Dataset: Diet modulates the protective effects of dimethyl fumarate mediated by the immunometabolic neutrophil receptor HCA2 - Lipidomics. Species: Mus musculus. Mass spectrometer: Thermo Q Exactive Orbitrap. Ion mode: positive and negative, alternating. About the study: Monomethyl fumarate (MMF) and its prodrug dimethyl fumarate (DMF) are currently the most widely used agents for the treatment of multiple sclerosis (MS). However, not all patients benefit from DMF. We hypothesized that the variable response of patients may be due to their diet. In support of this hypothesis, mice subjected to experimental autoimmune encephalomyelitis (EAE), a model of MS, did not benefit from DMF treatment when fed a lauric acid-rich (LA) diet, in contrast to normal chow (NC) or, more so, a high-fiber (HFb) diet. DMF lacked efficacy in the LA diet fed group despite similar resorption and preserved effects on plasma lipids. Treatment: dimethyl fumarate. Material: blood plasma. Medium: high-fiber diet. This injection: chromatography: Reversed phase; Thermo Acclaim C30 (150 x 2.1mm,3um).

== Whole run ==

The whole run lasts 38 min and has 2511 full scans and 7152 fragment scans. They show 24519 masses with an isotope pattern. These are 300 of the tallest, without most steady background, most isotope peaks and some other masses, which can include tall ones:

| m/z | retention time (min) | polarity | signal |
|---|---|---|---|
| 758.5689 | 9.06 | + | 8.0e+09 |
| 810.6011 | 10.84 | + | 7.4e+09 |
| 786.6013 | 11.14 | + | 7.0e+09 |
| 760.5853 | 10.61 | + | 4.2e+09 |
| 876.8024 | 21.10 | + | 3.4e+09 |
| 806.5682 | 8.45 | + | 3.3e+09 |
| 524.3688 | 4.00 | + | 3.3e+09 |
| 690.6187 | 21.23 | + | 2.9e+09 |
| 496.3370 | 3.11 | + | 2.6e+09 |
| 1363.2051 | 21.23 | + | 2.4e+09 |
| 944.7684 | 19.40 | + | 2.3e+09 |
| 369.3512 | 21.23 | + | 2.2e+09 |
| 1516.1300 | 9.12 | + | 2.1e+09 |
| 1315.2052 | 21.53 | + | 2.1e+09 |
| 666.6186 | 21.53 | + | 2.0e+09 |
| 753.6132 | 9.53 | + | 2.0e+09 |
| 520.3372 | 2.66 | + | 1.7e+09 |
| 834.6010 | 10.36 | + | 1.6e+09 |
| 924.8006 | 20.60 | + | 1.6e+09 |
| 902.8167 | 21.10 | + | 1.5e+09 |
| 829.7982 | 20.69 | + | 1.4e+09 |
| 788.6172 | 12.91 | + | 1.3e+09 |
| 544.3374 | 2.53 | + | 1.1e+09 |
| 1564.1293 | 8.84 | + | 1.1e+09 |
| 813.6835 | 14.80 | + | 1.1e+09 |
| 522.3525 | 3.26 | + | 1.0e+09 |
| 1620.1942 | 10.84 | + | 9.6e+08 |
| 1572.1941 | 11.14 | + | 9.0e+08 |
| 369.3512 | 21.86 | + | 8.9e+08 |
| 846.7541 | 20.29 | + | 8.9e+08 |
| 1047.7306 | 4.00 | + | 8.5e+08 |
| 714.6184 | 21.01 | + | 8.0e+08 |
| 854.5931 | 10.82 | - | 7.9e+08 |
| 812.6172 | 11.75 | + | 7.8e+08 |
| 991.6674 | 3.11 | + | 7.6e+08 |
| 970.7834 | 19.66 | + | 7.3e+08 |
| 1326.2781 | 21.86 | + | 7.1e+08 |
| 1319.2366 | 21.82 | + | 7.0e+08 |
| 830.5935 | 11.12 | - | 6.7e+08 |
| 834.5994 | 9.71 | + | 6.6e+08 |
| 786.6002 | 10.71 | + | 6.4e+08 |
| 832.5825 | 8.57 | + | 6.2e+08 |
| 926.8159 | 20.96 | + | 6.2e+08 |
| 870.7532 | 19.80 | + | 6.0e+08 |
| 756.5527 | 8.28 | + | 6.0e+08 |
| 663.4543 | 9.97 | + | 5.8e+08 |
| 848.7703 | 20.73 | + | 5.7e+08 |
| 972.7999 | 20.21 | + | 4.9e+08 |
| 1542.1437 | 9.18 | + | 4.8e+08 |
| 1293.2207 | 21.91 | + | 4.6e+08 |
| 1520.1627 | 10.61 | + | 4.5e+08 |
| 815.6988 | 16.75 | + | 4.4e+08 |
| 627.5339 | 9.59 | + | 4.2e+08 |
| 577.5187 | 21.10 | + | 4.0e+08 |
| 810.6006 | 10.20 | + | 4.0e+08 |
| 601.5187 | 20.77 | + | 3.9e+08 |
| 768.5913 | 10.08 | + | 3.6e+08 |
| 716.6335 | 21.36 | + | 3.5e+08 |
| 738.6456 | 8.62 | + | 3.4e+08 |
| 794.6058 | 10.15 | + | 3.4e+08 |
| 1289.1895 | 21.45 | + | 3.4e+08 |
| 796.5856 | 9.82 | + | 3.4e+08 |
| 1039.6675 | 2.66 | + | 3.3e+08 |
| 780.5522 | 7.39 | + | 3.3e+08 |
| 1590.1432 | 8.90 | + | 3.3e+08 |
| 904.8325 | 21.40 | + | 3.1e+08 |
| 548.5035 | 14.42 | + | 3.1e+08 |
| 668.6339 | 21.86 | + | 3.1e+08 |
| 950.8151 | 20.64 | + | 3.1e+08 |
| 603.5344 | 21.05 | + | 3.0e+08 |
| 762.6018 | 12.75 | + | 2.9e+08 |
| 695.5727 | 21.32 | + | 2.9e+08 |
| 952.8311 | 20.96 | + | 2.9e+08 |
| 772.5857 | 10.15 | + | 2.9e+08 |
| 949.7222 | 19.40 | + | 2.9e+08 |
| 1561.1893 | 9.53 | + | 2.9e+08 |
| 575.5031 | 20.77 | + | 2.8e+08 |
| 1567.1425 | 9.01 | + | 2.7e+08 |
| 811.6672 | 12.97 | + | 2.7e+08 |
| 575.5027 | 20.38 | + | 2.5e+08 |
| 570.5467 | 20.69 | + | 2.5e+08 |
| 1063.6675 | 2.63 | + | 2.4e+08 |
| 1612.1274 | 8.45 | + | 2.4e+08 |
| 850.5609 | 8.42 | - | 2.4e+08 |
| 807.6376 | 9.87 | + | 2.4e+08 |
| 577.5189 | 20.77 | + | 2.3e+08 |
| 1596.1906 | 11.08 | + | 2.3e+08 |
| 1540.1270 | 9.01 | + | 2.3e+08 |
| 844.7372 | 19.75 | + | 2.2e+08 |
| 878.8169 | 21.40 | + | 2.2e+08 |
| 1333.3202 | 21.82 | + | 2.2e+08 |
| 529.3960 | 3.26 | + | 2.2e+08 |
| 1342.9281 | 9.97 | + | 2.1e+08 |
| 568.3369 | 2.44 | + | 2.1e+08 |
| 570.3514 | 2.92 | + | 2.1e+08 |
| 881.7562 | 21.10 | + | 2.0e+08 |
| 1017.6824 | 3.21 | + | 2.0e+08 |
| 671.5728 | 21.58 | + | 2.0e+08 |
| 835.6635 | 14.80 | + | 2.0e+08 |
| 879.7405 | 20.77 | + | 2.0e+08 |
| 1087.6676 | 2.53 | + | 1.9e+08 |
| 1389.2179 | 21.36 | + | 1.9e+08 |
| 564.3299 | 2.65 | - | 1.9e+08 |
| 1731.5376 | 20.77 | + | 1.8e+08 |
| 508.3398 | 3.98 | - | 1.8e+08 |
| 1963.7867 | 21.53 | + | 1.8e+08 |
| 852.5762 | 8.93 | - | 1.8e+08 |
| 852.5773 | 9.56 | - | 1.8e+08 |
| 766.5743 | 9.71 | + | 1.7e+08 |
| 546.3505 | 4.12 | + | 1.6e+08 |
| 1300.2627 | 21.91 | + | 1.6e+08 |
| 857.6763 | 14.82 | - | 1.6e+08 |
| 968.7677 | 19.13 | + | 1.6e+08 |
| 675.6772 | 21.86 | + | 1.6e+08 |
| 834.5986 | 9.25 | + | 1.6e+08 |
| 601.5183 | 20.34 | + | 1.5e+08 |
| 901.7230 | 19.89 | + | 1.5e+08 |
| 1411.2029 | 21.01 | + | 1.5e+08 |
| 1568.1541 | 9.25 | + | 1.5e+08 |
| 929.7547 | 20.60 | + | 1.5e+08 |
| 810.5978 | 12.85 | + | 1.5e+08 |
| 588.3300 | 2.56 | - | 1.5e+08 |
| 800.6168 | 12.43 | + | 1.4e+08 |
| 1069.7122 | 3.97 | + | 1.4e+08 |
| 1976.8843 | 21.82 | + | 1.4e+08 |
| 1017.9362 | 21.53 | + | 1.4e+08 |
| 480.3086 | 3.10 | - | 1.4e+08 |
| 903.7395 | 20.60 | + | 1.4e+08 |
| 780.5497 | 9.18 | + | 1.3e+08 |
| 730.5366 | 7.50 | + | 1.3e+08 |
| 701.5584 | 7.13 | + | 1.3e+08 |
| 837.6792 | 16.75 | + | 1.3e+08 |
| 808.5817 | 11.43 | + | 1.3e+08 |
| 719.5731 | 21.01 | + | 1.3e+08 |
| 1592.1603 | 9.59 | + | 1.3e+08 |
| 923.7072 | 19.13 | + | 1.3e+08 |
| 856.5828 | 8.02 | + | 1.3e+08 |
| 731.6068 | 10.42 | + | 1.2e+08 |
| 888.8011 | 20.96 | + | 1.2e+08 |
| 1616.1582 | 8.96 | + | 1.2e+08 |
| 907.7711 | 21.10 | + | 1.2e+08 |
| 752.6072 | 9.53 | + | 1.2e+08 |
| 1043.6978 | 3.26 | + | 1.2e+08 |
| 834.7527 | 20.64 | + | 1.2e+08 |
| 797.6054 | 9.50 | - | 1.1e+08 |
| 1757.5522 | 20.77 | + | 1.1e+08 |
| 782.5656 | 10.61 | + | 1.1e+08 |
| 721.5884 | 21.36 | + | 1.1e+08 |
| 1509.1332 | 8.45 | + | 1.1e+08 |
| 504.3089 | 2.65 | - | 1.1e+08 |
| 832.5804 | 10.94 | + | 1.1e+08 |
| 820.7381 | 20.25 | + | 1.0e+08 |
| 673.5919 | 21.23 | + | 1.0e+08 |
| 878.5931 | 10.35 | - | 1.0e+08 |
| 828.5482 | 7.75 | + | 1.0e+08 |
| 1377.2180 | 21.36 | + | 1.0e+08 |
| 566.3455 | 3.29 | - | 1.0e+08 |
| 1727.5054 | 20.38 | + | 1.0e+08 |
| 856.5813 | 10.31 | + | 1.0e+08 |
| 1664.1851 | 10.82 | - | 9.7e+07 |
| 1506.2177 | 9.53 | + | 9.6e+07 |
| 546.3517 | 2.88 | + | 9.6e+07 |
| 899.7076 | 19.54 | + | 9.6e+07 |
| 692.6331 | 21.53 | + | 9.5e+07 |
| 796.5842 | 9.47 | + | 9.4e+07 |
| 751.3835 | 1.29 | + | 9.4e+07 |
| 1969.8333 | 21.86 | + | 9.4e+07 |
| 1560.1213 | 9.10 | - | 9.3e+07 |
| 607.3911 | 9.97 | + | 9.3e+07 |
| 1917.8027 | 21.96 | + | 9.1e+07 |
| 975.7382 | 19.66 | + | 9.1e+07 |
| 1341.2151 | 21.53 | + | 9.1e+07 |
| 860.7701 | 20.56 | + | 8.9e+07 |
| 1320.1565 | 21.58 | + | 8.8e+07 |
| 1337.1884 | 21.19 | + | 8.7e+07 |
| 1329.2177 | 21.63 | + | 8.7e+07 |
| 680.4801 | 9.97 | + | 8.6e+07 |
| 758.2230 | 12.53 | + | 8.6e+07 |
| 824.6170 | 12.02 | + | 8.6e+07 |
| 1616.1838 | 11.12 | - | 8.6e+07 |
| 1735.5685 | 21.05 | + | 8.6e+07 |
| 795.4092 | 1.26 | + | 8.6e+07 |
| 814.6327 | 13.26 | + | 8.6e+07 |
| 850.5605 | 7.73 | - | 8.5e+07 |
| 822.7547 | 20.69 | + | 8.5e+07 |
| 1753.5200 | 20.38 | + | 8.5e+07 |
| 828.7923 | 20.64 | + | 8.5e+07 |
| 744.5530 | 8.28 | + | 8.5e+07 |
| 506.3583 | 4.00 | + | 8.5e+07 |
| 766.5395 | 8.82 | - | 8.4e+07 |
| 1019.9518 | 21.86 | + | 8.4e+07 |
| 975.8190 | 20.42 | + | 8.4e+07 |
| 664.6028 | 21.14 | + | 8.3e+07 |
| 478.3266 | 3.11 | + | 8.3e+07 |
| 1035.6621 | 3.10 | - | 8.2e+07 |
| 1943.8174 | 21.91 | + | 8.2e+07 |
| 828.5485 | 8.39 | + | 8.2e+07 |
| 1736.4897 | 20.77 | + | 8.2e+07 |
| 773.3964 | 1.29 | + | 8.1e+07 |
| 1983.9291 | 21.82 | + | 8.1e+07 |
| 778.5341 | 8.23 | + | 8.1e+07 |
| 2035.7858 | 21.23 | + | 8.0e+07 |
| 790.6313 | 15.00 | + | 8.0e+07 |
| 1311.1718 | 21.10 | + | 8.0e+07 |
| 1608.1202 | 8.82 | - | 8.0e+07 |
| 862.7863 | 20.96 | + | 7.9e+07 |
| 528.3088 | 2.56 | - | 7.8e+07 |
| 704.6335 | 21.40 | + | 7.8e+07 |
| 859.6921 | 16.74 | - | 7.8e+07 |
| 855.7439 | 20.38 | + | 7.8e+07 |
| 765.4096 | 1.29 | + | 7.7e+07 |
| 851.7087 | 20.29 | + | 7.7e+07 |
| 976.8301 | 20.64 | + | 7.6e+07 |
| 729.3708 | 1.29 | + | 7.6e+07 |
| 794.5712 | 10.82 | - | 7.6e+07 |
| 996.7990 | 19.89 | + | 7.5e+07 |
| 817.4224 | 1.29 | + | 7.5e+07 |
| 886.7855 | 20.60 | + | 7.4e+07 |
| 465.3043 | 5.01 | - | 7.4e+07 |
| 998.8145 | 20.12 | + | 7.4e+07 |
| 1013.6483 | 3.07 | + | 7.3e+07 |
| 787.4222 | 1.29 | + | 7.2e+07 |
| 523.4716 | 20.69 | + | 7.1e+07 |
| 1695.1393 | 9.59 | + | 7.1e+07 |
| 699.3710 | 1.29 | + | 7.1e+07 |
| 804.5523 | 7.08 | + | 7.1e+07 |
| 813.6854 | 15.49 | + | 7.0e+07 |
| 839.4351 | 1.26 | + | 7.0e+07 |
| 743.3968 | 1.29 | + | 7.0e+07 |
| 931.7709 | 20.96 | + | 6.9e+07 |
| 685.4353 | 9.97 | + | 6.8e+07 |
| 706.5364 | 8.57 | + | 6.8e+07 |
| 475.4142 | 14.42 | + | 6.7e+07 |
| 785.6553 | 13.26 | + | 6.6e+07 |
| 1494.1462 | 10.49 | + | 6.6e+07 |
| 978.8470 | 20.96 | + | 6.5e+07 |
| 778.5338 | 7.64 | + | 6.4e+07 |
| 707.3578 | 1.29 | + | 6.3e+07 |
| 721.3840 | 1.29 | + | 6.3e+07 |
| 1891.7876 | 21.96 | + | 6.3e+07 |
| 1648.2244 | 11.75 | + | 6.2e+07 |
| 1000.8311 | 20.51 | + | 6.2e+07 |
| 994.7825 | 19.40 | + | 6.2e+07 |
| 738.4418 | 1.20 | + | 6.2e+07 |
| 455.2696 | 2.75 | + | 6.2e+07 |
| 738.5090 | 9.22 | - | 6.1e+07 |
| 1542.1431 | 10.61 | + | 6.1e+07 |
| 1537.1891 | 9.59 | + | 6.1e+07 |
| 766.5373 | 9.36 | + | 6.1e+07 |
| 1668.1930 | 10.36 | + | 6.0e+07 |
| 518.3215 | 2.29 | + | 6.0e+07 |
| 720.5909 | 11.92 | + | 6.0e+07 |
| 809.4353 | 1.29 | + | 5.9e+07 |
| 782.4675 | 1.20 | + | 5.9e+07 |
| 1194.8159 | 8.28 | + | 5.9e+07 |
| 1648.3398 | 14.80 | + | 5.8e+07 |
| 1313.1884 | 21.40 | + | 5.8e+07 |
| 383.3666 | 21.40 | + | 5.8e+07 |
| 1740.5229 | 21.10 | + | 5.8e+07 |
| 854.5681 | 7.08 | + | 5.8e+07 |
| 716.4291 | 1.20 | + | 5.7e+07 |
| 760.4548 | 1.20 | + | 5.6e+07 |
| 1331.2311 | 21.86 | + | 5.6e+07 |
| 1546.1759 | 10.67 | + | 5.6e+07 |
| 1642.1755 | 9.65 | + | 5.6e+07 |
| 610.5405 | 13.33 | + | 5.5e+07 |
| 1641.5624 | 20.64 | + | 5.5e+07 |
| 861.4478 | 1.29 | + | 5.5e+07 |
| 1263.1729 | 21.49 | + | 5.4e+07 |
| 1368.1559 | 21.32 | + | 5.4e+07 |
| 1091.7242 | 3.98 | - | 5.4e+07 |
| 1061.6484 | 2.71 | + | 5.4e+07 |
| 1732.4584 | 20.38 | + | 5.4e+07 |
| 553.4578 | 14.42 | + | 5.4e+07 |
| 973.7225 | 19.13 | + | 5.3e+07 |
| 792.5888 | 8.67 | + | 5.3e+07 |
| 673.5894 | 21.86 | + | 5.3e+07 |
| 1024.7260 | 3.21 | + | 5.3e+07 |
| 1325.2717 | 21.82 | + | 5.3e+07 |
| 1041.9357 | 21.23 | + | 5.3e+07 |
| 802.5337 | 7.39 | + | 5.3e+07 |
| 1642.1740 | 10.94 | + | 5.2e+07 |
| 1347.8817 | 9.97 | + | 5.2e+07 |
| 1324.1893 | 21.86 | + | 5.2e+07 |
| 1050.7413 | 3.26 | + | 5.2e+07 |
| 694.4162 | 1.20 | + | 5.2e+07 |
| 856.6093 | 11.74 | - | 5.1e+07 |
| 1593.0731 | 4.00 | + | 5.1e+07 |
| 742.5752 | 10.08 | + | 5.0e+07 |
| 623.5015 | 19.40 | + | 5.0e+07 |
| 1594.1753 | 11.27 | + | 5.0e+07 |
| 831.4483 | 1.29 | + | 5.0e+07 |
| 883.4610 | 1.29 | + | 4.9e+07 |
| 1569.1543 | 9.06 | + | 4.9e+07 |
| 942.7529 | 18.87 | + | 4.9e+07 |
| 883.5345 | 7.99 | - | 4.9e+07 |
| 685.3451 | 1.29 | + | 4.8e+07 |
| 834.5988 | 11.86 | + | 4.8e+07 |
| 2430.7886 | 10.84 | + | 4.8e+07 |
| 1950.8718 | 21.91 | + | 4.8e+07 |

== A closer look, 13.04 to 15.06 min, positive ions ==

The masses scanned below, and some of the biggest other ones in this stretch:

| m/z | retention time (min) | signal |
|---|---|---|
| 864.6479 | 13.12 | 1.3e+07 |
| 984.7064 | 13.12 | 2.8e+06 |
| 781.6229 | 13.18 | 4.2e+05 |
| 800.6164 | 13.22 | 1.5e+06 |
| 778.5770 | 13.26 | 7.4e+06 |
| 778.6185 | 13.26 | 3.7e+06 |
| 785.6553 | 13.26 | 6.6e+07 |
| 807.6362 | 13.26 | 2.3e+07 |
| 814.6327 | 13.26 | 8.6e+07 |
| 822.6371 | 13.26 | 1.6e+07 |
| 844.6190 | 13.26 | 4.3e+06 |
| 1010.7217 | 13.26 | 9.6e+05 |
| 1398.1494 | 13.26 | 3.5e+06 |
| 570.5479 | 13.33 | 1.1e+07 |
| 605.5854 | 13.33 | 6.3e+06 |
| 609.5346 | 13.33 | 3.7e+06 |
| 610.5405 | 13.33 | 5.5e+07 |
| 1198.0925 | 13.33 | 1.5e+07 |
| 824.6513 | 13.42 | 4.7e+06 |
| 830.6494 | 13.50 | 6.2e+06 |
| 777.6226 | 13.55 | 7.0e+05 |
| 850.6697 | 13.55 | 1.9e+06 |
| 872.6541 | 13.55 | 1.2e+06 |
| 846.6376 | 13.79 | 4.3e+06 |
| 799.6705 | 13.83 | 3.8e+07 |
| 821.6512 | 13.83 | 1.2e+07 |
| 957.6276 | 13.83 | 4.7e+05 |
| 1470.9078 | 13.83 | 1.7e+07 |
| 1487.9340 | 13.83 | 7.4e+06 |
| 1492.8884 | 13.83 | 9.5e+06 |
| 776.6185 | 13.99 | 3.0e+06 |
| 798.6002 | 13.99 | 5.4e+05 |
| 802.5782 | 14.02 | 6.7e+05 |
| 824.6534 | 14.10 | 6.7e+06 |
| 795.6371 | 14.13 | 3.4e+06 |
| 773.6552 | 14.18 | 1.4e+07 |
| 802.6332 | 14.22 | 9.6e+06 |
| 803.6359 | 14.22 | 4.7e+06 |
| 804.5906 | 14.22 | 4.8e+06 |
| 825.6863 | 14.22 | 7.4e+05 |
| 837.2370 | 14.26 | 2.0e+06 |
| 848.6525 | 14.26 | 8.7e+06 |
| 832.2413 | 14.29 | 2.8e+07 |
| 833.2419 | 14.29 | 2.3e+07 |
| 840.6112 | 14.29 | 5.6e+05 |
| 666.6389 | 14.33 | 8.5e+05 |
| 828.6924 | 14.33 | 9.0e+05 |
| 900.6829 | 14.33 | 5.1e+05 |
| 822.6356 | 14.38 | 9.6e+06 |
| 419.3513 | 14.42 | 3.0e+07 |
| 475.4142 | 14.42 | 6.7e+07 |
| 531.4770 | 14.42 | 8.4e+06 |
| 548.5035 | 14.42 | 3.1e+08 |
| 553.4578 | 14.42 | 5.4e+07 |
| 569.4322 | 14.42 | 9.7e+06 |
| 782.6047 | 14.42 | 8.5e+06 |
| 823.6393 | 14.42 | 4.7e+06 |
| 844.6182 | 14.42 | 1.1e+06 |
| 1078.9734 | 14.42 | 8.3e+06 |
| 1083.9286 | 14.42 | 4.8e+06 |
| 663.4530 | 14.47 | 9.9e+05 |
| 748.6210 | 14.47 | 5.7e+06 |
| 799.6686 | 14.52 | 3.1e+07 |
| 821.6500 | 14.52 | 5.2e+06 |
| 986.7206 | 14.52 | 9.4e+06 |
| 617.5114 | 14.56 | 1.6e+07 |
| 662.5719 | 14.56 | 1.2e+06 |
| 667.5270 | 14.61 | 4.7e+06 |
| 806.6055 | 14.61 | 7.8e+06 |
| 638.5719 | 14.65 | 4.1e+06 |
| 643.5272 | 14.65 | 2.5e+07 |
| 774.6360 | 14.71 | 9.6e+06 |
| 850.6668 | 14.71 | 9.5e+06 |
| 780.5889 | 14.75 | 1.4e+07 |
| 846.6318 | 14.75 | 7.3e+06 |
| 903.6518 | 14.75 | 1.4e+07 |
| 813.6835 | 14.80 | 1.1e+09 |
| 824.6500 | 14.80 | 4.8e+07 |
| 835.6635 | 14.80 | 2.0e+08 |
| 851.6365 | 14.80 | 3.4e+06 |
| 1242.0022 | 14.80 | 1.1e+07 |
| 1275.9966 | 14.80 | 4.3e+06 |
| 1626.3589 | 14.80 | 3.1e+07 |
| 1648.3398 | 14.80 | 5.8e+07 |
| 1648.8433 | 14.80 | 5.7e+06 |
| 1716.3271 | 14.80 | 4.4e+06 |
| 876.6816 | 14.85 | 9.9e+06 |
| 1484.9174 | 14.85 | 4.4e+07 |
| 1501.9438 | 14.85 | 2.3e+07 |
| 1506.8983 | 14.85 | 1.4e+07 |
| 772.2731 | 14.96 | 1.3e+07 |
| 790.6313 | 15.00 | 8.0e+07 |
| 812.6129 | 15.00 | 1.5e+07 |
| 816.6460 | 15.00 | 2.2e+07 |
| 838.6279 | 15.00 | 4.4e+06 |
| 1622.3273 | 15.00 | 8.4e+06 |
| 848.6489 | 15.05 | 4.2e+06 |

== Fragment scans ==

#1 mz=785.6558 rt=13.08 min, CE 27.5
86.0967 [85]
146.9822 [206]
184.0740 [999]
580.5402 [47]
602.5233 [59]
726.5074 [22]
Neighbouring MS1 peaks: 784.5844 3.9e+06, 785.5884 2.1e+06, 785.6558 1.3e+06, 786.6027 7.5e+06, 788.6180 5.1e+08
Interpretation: [M+H]+ of SM 40:2;O2, C45H89N2O6P. Confidence 0.94.
Peak formulas, by exact mass:
- 86.0967 = C5H12N+
- 184.0740 = C5H15NO4P+

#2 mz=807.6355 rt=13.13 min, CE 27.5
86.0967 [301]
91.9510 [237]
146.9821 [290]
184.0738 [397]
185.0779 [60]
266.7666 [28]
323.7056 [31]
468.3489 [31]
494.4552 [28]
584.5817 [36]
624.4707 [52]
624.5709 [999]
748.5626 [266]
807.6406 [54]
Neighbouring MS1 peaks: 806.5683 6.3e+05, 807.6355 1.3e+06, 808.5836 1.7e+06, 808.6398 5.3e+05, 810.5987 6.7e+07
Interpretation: Appears at about the same time as scan 1, and together they fit one molecule, C45H89N2O6P, as [M+H]+ there and [M+Na]+ here. A weak lead: SM 40:2;O2, C45H89N2O6P, [M+Na]+. Confidence 0.51.
Peak formulas, by exact mass:
- 86.0967 = C5H12N+
- 146.9821 = C2H5NaO4P+
- 624.4707 = C34H68NNaO5P+
- 748.5626 = C42H80NNaO6P+ loss of C3H9N
- 807.6406 = C45H89N2NaO6P+ precursor

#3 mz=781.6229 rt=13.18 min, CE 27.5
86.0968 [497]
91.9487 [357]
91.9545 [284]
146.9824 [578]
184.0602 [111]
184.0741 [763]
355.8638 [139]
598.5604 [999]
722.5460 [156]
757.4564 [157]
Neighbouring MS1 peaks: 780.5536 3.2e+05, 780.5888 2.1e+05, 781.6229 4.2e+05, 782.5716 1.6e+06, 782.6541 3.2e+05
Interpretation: Likely the lipid SM 38:1;O2 (C43H87N2O6P, [M+Na]+). Confidence 0.88.
Peak formulas, by exact mass:
- 86.0968 = C5H12N+
- 146.9824 = C2H5NaO4P+
- 722.5460 = C40H78NNaO6P+ loss of C3H9N

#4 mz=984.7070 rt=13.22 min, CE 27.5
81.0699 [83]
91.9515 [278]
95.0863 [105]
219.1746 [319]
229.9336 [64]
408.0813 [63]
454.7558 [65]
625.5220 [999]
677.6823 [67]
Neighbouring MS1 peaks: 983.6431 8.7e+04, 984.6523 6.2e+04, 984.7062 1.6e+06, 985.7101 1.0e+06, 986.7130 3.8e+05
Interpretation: By mass alone: 95.0863 C7H11+, 81.0699 C6H9+. No confident formula. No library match.

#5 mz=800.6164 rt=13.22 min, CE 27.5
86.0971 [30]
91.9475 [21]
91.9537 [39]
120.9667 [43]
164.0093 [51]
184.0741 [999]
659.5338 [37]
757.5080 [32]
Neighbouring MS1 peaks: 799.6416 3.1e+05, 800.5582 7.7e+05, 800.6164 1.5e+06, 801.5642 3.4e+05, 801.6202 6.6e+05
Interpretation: The ion is C45H87NO8P+. Confidence 0.98.
Peak formulas, by exact mass:
- 184.0741 = C5H15NO4P+

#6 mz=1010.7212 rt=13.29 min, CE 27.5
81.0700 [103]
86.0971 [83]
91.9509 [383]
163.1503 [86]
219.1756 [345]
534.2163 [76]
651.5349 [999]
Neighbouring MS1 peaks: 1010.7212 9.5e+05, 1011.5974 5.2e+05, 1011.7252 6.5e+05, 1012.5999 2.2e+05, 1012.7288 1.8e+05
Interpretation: By mass alone: 86.0971 C5H12N+, 81.0700 C6H9+. No confident formula. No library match.

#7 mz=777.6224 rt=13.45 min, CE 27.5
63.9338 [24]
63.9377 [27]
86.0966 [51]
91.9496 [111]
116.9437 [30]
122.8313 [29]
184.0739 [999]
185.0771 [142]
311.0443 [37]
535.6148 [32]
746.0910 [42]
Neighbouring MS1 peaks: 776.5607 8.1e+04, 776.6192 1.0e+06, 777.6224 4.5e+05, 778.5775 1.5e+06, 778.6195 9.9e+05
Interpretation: Likely the lipid PC 35:0 (C43H86NO8P, [M+H]+). What was isolated is the M+1 isotope of that ion. Confidence 0.71.

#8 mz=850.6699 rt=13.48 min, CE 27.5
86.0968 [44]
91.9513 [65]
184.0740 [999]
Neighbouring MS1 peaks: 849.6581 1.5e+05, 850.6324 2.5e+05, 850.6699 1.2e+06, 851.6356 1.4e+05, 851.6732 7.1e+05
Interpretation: ether phosphatidylcholine; PC O-42:5; C50H92NO7P; [M+H]+.
Peak formulas, by exact mass:
- 86.0968 = C5H12N+
- 184.0740 = C5H15NO4P+

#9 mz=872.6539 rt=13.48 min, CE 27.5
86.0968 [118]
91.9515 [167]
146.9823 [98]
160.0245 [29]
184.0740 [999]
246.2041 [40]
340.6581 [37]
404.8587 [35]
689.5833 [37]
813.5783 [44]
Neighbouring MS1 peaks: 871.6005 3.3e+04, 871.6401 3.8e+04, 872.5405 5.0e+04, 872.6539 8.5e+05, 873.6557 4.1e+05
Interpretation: Comes out with scan 8, and together they fit one molecule, C50H92NO7P, as [M+H]+ there and [M+Na]+ here. That would make the ion C50H92NNaO7P+.
Peak formulas, by exact mass:
- 86.0968 = C5H12N+
- 146.9823 = C2H5NaO4P+
- 813.5783 = C47H83NaO7P+ loss of C3H9N

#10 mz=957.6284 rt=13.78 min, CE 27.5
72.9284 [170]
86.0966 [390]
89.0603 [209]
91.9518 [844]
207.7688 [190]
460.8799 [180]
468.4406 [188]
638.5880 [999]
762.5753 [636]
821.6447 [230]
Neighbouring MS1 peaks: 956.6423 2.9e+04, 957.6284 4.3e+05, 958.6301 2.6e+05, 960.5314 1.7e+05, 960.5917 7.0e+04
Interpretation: By mass alone: 89.0603 C4H9O2+, 86.0966 C5H12N+. Possible markers: 89.0603 (polyethylene glycol unit), 86.0966 (leucine or isoleucine immonium). No confident formula. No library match.

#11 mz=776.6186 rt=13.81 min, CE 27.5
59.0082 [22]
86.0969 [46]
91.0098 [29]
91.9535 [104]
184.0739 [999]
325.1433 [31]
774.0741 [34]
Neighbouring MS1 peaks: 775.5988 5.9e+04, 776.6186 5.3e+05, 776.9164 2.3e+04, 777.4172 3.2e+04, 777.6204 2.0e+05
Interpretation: Lipid: PC 35:0 (C43H86NO8P, [M+H]+).
Peak formulas, by exact mass:
- 86.0969 = C5H12N+
- 184.0739 = C5H15NO4P+

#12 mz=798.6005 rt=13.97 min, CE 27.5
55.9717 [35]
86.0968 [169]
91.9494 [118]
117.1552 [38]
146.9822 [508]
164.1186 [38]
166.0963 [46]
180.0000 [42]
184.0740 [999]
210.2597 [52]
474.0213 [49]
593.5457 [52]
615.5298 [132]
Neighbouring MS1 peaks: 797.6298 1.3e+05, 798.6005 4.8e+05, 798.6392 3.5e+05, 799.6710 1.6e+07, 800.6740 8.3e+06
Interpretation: Comes out with scan 11, and the two masses fit one molecule, C43H86NO8P, as [M+H]+ there and [M+Na]+ here. From this scan alone: C45H85NO8P+; most likely C45H84NO8P as [M+H]+. No structure assigned. A better scan would help confirm this. Confidence 0.93.
Peak formulas, by exact mass:
- 86.0968 = C5H12N+
- 184.0740 = C5H15NO4P+

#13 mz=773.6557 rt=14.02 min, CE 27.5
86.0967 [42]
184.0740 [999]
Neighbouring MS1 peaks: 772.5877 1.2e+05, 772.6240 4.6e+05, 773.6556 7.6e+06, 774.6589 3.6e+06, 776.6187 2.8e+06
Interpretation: [M+H]+ of SM 39:1;O2, C44H89N2O6P. Confidence 0.97.
Peak formulas, by exact mass:
- 86.0967 = C5H12N+
- 184.0740 = C5H15NO4P+

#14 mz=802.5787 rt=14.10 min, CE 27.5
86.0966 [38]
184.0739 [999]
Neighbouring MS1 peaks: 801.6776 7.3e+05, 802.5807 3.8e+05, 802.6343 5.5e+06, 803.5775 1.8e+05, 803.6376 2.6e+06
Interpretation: Best ion formula, uncertain: C45H82NNaO7P+. Confidence 0.84. Class: Glycerophospholipids. Another ion of the same compound would help confirm this. The spectrum may be mixed.

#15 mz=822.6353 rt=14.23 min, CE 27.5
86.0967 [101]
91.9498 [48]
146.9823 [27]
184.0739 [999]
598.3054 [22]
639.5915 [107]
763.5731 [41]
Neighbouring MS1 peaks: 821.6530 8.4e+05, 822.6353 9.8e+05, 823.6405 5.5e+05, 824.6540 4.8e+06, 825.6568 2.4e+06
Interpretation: Likely the lipid PC O-40:5 (C48H88NO7P, [M+H]+). Confidence 0.74.
Peak formulas, by exact mass:
- 86.0967 = C5H12N+
- 184.0739 = C5H15NO4P+

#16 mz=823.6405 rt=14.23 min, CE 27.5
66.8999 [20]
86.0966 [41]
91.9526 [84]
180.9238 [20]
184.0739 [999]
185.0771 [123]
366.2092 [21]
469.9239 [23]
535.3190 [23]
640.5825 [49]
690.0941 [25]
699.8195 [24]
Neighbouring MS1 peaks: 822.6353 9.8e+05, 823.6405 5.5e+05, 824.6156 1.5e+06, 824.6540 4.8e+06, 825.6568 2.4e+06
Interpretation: Likely the lipid PC O-40:5 (C48H88NO7P, [M+H]+). What was isolated is the M+1 isotope of that ion. Confidence 0.78.

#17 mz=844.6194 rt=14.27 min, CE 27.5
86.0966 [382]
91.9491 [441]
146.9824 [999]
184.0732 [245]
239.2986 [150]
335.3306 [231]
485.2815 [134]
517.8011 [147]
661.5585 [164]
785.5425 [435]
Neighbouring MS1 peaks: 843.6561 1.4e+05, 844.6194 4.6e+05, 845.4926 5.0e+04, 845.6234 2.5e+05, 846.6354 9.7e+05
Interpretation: Elutes with scan 15, and the two masses fit one molecule, C48H88NO7P, as [M+H]+ there and [M+Na]+ here. Likely the lipid PC O-40:5 (C48H88NO7P, [M+Na]+). Confidence 0.88.
Peak formulas, by exact mass:
- 86.0966 = C5H12N+
- 146.9824 = C2H5NaO4P+
- 485.2815 = C27H43NaO4P+
- 785.5425 = C45H79NaO7P+ loss of C3H9N

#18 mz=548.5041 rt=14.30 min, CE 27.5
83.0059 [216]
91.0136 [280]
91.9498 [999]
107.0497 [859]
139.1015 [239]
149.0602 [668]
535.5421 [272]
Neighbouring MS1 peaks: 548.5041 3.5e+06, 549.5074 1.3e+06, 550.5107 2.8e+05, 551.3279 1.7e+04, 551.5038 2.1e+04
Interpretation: The ion is C35H66NO3+. A better scan would help confirm this. Some main peaks are unassigned, so the spectrum may be mixed.

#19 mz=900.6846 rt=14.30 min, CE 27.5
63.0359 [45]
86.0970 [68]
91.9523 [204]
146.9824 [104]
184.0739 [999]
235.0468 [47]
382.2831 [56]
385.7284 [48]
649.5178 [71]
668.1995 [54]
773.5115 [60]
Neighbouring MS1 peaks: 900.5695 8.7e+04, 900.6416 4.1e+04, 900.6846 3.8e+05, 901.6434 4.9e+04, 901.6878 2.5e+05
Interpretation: C54H95NO7P+; most likely C54H94NO7P as [M+H]+. No structure assigned. Confidence 0.76.
Peak formulas, by exact mass:
- 86.0970 = C5H12N+
- 184.0739 = C5H15NO4P+

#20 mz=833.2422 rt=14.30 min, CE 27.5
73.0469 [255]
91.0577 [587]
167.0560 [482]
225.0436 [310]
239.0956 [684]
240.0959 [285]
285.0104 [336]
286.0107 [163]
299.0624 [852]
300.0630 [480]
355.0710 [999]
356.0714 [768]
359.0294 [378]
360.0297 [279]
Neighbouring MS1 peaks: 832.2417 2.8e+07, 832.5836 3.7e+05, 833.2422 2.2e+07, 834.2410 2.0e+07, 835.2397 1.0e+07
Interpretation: Likely siloxane background ion. Confidence 0.95.

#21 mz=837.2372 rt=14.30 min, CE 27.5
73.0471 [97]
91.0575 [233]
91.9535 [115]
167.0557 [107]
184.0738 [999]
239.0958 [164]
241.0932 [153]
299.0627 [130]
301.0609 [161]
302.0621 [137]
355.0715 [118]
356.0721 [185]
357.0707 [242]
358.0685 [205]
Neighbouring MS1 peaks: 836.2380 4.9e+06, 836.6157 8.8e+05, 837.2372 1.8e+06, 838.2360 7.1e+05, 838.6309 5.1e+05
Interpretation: No confident formula. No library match.

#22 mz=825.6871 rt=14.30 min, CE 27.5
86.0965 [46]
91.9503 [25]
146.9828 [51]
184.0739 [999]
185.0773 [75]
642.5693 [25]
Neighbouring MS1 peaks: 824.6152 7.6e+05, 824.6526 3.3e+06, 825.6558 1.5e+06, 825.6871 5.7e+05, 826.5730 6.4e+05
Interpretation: A weak lead: SM 43:3;O2, C48H93N2O6P, [M+H]+. Confidence 0.65. The spectrum may be mixed.
Peak formulas, by exact mass:
- 86.0965 = C5H12N+
- 184.0739 = C5H15NO4P+

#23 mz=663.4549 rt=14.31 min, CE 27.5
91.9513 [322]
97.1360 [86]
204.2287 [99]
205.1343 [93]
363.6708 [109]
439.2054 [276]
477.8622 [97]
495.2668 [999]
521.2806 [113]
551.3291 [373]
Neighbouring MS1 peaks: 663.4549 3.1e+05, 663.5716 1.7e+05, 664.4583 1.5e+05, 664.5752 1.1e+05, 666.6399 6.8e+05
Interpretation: Likely Tris(2,4-di-tert-butylphenyl)phosphate, CC(C)(C)c1ccc(OP(=O)(Oc2ccc(C(C)(C)C)cc2C(C)(C)C)Oc2ccc(C(C)(C)C)cc2C(C)(C)C)c(C(C)(C)C)c1 or a close isomer (C42H63O4P, [M+H]+). Confidence 0.85.
Candidates for C42H63O4P [M+H]+, with the chance of each:
- Tris(2,4-di-tert-butylphenyl)phosphate, CC(C)(C)c1ccc(OP(=O)(Oc2ccc(C(C)(C)C)cc2C(C)(C)C)Oc2ccc(C(C)(C)C)cc2C(C)(C)C)c(C(C)(C)C)c1: 0.37
- tris(3,5-ditert-butylphenyl) phosphate, CC(C)(C)c1cc(OP(=O)(Oc2cc(C(C)(C)C)cc(C(C)(C)C)c2)Oc2cc(C(C)(C)C)cc(C(C)(C)C)c2)cc(C(C)(C)C)c1: 0.04
- other: 0.59
Peak formulas, by exact mass:
- 439.2054 = C26H32O4P+
- 495.2668 = C30H40O4P+
- 521.2806 = C32H42O4P+
- 551.3291 = C34H48O4P+

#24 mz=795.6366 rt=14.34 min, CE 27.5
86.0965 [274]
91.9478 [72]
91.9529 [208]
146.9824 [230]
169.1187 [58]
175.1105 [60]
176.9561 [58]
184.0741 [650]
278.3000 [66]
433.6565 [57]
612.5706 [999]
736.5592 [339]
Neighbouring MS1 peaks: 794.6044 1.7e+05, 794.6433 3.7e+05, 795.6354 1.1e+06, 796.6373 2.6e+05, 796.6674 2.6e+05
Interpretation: This mass peaks at the same time as that of scan 13, and together they fit one molecule, C44H89N2O6P, as [M+H]+ there and [M+Na]+ here. Likely the lipid SM 39:1;O2 (C44H89N2O6P, [M+Na]+). Confidence 0.79.
Peak formulas, by exact mass:
- 86.0965 = C5H12N+
- 146.9824 = C2H5NaO4P+
- 175.1105 = C10H16NaO+
- 176.9561 = C2H3NaO6P+
- 736.5592 = C41H80NNaO6P+ loss of C3H9N

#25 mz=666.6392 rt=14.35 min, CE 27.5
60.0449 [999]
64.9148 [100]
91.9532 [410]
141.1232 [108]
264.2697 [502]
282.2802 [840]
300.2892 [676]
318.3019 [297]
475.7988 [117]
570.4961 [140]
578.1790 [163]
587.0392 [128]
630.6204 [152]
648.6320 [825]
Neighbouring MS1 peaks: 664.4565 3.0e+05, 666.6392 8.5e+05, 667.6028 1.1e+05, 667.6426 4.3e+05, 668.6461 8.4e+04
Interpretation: C42H84NO4+; most likely C42H83NO4 as [M+H]+. No structure assigned. Confidence 0.91. Class: Sphingolipids.
Peak formulas, by exact mass:
- 60.0449 = C2H6NO+
- 264.2697 = C18H34N+
- 282.2802 = C18H36NO+
- 300.2892 = C18H38NO2+
- 318.3019 = C18H40NO3+
- 630.6204 = C42H80NO2+ loss of 2 H2O
- 648.6320 = C42H82NO3+ loss of H2O

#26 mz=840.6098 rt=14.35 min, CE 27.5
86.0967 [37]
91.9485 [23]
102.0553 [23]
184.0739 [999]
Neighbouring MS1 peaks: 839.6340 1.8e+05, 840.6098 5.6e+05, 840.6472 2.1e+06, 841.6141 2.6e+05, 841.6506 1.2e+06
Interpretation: Best ion formula, uncertain: C45H88NNaO9P+. Another ion of the same compound would help confirm this. Confidence 0.65. The spectrum may be mixed.

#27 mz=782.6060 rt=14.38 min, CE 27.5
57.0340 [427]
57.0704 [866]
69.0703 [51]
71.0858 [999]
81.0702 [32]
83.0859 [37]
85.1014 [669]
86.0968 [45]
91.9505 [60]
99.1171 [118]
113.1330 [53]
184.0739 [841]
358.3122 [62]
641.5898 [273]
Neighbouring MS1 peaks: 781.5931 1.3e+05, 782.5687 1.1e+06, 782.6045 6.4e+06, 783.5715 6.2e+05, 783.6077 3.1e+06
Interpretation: Precursor loses C2H8NO4P to 641.5898. By mass alone: 113.1330 C8H17+, 99.1171 C7H15+, 85.1014 C6H13+, 71.0858 C5H11+, 69.0703 C5H9+, 57.0704 C4H9+, 57.0340 C3H5O+. No confident formula. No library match.

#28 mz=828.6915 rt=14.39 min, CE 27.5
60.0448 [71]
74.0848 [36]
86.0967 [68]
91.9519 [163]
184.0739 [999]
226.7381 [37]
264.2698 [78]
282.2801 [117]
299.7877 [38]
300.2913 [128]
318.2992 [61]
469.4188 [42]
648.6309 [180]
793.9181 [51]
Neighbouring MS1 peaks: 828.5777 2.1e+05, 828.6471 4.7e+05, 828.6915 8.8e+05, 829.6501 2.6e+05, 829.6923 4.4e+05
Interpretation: Precursor loses C6H12O6 to 648.6309. By mass alone: 86.0967 C5H12N+, 60.0448 C2H6NO+. No confident formula. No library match.

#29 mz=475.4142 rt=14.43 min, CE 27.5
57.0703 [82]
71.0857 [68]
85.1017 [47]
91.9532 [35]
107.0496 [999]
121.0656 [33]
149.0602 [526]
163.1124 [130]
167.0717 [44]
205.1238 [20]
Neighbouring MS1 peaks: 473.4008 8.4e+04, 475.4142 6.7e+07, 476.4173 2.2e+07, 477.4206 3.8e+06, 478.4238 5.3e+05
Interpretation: Likely octadecyl 3-(3-tert-butyl-4-hydroxyphenyl)propanoate, CCCCCCCCCCCCCCCCCCOC(=O)CCc1ccc(O)c(C(C)(C)C)c1 or a close isomer (C31H54O3, [M+H]+). Confidence 0.71. Class: Fatty Acyls.
Peak formulas, by exact mass:
- 57.0703 = C4H9+
- 71.0857 = C5H11+
- 85.1017 = C6H13+
- 107.0496 = C7H7O+
- 149.0602 = C9H9O2+
- 163.1124 = C11H15O+
- 167.0717 = C9H11O3+

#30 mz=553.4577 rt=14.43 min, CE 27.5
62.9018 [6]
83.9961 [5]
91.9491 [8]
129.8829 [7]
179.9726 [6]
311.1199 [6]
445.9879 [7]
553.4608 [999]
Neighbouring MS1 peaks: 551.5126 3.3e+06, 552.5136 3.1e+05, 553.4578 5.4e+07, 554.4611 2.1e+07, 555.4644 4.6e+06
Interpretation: Comes out with scan 18, and the two masses fit one molecule, C35H62O3, as [M+NH4]+ there and [M+Na]+ here. The ion is then C35H62NaO3+.

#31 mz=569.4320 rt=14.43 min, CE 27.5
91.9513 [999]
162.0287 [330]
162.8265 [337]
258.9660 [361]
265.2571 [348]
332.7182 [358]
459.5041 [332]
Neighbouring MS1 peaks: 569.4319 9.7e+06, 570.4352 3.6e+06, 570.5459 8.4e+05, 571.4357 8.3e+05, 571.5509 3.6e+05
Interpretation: Comes out with scan 18, and together they fit one molecule, C35H62O3, as [M+NH4]+ there and [M+K]+ here. That would make the ion C35H62KO3+.

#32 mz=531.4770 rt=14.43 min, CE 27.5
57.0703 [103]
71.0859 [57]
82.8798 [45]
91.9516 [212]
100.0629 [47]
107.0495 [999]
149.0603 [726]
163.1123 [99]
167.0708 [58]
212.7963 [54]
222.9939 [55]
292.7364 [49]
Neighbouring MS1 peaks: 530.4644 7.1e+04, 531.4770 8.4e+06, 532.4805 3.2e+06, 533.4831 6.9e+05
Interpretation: Elutes with scan 18, and together they fit one molecule, C35H62O3, as [M+NH4]+ there and [M+H]+ here. Likely Irganox 1076, CCCCCCCCCCCCCCCCCCOC(=O)CCc1cc(C(C)(C)C)c(O)c(C(C)(C)C)c1 or a close isomer (C35H62O3, [M+H]+). Confidence 0.75. Class: Fatty Acyls.
Peak formulas, by exact mass:
- 57.0703 = C4H9+
- 71.0859 = C5H11+
- 107.0495 = C7H7O+
- 149.0603 = C9H9O2+
- 163.1123 = C11H15O+
- 167.0708 = C9H11O3+

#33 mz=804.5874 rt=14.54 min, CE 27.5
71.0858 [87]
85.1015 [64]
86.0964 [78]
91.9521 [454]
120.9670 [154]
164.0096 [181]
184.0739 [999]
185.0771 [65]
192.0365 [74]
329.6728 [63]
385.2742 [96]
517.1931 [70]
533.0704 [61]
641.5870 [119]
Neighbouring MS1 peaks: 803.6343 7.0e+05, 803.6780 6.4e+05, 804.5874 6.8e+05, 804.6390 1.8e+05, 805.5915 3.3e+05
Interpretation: The ion is C47H83NO7P+. Confidence 0.97. Class: Glycerophospholipids. A better scan would help confirm this.
Peak formulas, by exact mass:
- 71.0858 = C5H11+
- 85.1015 = C6H13+
- 86.0964 = C5H12N+
- 184.0739 = C5H15NO4P+
- 641.5870 = C43H77O3+

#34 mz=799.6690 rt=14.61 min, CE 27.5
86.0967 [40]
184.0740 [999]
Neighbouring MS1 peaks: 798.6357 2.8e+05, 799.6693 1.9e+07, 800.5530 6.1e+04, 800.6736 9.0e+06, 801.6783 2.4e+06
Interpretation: [M+H]+ of SM 41:2;O2, C46H91N2O6P. Confidence 0.97.
Peak formulas, by exact mass:
- 86.0967 = C5H12N+
- 184.0740 = C5H15NO4P+

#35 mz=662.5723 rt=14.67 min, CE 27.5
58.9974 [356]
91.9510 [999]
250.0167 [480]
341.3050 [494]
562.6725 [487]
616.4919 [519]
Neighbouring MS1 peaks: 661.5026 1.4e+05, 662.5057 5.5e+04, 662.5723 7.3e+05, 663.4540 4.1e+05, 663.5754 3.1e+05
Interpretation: Best ion formula, uncertain: C41H76NO5+. Some main peaks are unassigned, so the spectrum may be mixed.

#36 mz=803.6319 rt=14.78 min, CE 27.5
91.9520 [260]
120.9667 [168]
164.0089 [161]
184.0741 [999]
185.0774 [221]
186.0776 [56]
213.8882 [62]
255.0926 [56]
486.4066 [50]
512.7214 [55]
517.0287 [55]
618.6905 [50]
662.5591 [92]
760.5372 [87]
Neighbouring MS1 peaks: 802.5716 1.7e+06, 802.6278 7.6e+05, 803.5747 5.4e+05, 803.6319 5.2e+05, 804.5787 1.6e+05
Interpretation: A weak lead: PC 37:1, C45H88NO8P, [M+H]+. What was isolated is the M+1 isotope of that ion. Confidence 0.67. The spectrum may be mixed.

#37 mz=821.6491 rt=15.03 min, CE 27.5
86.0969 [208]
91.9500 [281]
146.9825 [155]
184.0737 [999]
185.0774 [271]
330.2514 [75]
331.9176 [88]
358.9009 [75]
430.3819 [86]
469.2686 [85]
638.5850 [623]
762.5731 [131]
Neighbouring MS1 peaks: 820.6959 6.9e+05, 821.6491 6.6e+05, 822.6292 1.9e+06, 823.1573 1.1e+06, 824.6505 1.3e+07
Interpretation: This mass peaks at the same time as that of scan 34, and together they fit one molecule, C46H91N2O6P, as [M+H]+ there and [M+Na]+ here. The ion is then C46H91N2NaO6P+.
Peak formulas, by exact mass:
- 86.0969 = C5H12N+
- 146.9825 = C2H5NaO4P+
- 469.2686 = C23H43NaO6P+

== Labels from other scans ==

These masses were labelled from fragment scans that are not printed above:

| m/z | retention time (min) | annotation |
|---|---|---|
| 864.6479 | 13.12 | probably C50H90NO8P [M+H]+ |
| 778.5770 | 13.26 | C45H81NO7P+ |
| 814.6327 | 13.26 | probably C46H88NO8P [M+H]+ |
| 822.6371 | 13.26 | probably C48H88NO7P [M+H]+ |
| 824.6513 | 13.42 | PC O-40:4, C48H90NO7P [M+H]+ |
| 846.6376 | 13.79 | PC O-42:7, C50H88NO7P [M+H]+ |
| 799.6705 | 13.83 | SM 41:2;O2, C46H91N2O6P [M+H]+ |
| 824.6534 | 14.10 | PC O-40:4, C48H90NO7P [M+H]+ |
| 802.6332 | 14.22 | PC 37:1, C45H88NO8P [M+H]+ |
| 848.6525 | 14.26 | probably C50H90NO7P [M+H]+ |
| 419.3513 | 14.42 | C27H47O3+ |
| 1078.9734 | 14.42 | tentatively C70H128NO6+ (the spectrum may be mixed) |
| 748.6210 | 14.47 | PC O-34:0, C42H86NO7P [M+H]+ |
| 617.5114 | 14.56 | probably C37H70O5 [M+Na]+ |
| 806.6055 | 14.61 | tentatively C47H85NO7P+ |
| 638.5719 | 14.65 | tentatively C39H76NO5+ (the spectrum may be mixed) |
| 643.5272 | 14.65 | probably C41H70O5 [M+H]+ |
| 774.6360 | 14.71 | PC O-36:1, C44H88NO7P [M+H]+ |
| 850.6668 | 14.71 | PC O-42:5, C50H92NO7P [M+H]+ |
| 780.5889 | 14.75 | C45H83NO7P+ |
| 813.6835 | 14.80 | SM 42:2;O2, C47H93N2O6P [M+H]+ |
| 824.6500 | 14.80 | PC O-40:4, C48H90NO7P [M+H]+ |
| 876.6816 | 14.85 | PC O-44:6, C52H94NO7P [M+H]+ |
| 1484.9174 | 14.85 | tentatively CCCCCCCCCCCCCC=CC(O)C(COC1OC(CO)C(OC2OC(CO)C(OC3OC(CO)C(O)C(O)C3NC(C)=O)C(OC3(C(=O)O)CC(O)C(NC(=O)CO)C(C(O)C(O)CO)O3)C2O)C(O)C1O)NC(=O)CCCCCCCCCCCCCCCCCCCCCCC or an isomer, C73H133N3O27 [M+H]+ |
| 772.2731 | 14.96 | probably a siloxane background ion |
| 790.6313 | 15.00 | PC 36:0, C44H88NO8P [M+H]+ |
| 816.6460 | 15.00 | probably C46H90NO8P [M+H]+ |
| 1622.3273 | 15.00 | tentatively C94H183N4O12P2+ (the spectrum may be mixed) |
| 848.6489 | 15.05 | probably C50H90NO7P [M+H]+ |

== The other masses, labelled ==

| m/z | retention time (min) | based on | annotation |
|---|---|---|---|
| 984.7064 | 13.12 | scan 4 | unknown |
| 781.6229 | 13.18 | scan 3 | likely SM 38:1;O2, C43H87N2O6P [M+Na]+ |
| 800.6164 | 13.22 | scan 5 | C45H87NO8P+ |
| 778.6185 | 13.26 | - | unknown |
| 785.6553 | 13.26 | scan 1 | SM 40:2;O2, C45H89N2O6P [M+H]+ |
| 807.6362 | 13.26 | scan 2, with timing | probably [M+Na]+ of the molecule that gives 785.6553 (SM 40:2;O2) |
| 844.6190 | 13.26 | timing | probably [M+Na]+ of the molecule that gives 822.6371 (C48H88NO7P) |
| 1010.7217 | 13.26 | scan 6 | unknown |
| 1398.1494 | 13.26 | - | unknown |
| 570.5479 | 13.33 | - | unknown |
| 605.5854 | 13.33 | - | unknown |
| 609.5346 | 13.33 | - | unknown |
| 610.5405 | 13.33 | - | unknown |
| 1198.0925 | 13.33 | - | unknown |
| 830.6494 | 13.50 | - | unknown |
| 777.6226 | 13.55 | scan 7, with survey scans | probably an isotope peak of 776.6195 |
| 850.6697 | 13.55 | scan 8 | PC O-42:5, C50H92NO7P [M+H]+ |
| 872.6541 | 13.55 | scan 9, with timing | probably [M+Na]+ of the molecule that gives 850.6697 (PC O-42:5) |
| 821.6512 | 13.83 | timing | probably [M+Na]+ of the molecule that gives 799.6705 (SM 41:2;O2) |
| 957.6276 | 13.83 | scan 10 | unknown |
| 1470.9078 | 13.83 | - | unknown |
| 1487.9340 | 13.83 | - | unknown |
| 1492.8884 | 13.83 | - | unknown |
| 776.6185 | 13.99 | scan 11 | PC 35:0, C43H86NO8P [M+H]+ |
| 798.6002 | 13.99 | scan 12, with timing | probably C45H84NO8P [M+H]+, though it may just be [M+Na]+ of the molecule that gives 776.6185 (PC 35:0) |
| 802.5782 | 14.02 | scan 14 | tentatively C45H82NNaO7P+ (the spectrum may be mixed) |
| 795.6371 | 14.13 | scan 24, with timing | probably [M+Na]+ of the molecule that gives 773.6552 (SM 39:1;O2) |
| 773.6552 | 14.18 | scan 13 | SM 39:1;O2, C44H89N2O6P [M+H]+ |
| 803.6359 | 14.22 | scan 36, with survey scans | probably an isotope peak of 802.6332 |
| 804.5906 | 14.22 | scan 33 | probably C47H83NO7P+ |
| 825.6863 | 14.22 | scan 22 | tentatively SM 43:3;O2, C48H93N2O6P [M+H]+ (the spectrum may be mixed) |
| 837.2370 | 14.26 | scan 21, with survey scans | probably an isotope peak of 836.2378 |
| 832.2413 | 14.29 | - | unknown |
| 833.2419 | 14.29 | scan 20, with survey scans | probably an isotope peak of 832.2413 |
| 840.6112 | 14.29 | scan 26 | tentatively C45H88NNaO9P+ (the spectrum may be mixed) |
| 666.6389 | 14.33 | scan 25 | probably C42H83NO4 [M+H]+ |
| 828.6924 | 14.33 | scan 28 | unknown |
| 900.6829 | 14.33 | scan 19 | probably C54H94NO7P [M+H]+ |
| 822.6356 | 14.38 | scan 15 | likely PC O-40:5, C48H88NO7P [M+H]+ |
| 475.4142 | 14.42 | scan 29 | likely octadecyl 3-(3-tert-butyl-4-hydroxyphenyl)propanoate or an isomer, C31H54O3 [M+H]+, usually a lab contaminant |
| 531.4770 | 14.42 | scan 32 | likely Irganox 1076 or an isomer, C35H62O3 [M+H]+, usually a lab contaminant |
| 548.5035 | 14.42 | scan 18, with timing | probably [M+NH4]+ of the molecule that gives 531.4770 (likely Irganox 1076 or an isomer), usually a lab contaminant |
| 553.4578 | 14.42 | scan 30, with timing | probably [M+Na]+ of the molecule that gives 531.4770 (likely Irganox 1076 or an isomer), usually a lab contaminant |
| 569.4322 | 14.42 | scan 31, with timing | probably [M+K]+ of the molecule that gives 531.4770 (likely Irganox 1076 or an isomer), usually a lab contaminant |
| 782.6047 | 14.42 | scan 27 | unknown |
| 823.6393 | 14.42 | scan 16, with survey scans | probably an isotope peak of 822.6356 |
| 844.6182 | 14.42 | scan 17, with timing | probably [M+Na]+ of the molecule that gives 822.6356 (likely PC O-40:5) |
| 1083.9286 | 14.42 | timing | probably [2M+Na]+ of the molecule that gives 531.4770 (likely Irganox 1076 or an isomer), usually a lab contaminant |
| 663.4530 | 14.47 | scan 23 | likely Tris(2,4-di-tert-butylphenyl)phosphate or an isomer, C42H63O4P [M+H]+, usually a lab contaminant |
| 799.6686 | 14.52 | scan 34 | SM 41:2;O2, C46H91N2O6P [M+H]+ |
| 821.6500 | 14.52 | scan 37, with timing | probably [M+Na]+ of the molecule that gives 799.6686 (SM 41:2;O2) |
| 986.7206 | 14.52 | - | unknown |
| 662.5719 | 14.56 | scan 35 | tentatively C41H76NO5+ (the spectrum may be mixed) |
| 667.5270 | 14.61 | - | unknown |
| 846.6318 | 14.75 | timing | probably [M+Na]+ of the molecule that gives 824.6500 (PC O-40:4) |
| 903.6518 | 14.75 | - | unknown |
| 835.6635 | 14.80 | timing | probably [M+Na]+ of the molecule that gives 813.6835 (SM 42:2;O2) |
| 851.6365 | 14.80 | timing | probably [M+K]+ of the molecule that gives 813.6835 (SM 42:2;O2) |
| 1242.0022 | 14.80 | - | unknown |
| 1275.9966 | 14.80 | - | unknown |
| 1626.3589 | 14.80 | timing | probably [2M+H]+ of the molecule that gives 813.6835 (SM 42:2;O2) |
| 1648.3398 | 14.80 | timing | probably [2M+Na]+ of the molecule that gives 813.6835 (SM 42:2;O2) |
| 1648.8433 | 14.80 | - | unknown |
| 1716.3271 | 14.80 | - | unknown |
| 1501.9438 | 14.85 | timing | probably [M+NH4]+ of the molecule that gives 1484.9174 (C73H133N3O27) |
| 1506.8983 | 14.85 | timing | probably [M+Na]+ of the molecule that gives 1484.9174 (C73H133N3O27) |
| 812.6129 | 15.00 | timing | probably [M+Na]+ of the molecule that gives 790.6313 (PC 36:0) |
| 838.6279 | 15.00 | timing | probably [M+Na]+ of the molecule that gives 816.6460 (C46H90NO8P) |

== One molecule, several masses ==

- At 13.26 min, 2 masses probably come from one molecule, SM 40:2;O2 (C45H89N2O6P): 785.6553 [M+H]+ and 807.6362 [M+Na]+.
- At 13.26 min, 2 masses probably come from one molecule, C48H88NO7P: 822.6371 [M+H]+ and 844.6190 [M+Na]+.
- At 13.55 min, 2 masses probably come from one molecule, PC O-42:5 (C50H92NO7P): 850.6697 [M+H]+ and 872.6541 [M+Na]+.
- At 13.83 min, 2 masses probably come from one molecule, SM 41:2;O2 (C46H91N2O6P): 799.6705 [M+H]+ and 821.6512 [M+Na]+.
- At 14.18 min, 2 masses probably come from one molecule, SM 39:1;O2 (C44H89N2O6P): 773.6552 [M+H]+ and 795.6371 [M+Na]+.
- At 14.38 min, 2 masses probably come from one molecule, likely PC O-40:5 (C48H88NO7P): 822.6356 [M+H]+ and 844.6182 [M+Na]+.
- At 14.42 min, 5 masses probably come from one molecule, likely Irganox 1076 or an isomer (C35H62O3), usually a lab contaminant: 531.4770 [M+H]+, 553.4578 [M+Na]+, 548.5035 [M+NH4]+, 569.4322 [M+K]+ and 1083.9286 [2M+Na]+.
- At 14.52 min, 2 masses probably come from one molecule, SM 41:2;O2 (C46H91N2O6P): 799.6686 [M+H]+ and 821.6500 [M+Na]+.
- At 14.80 min, 5 masses probably come from one molecule, SM 42:2;O2 (C47H93N2O6P): 813.6835 [M+H]+, 835.6635 [M+Na]+, 851.6365 [M+K]+, 1626.3589 [2M+H]+ and 1648.3398 [2M+Na]+.
- At 14.80 min, 2 masses probably come from one molecule, PC O-40:4 (C48H90NO7P): 824.6500 [M+H]+ and 846.6318 [M+Na]+.
- At 14.85 min, 3 masses probably come from one molecule, tentatively CCCCCCCCCCCCCC=CC(O)C(COC1OC(CO)C(OC2OC(CO)C(OC3OC(CO)C(O)C(O)C3NC(C)=O)C(OC3(C(=O)O)CC(O)C(NC(=O)CO)C(C(O)C(O)CO)O3)C2O)C(O)C1O)NC(=O)CCCCCCCCCCCCCCCCCCCCCCC or an isomer (C73H133N3O27): 1484.9174 [M+H]+, 1506.8983 [M+Na]+ and 1501.9438 [M+NH4]+.
- At 15.00 min, 2 masses probably come from one molecule, PC 36:0 (C44H88NO8P): 790.6313 [M+H]+ and 812.6129 [M+Na]+.
- At 15.00 min, 2 masses probably come from one molecule, C46H90NO8P: 816.6460 [M+H]+ and 838.6279 [M+Na]+.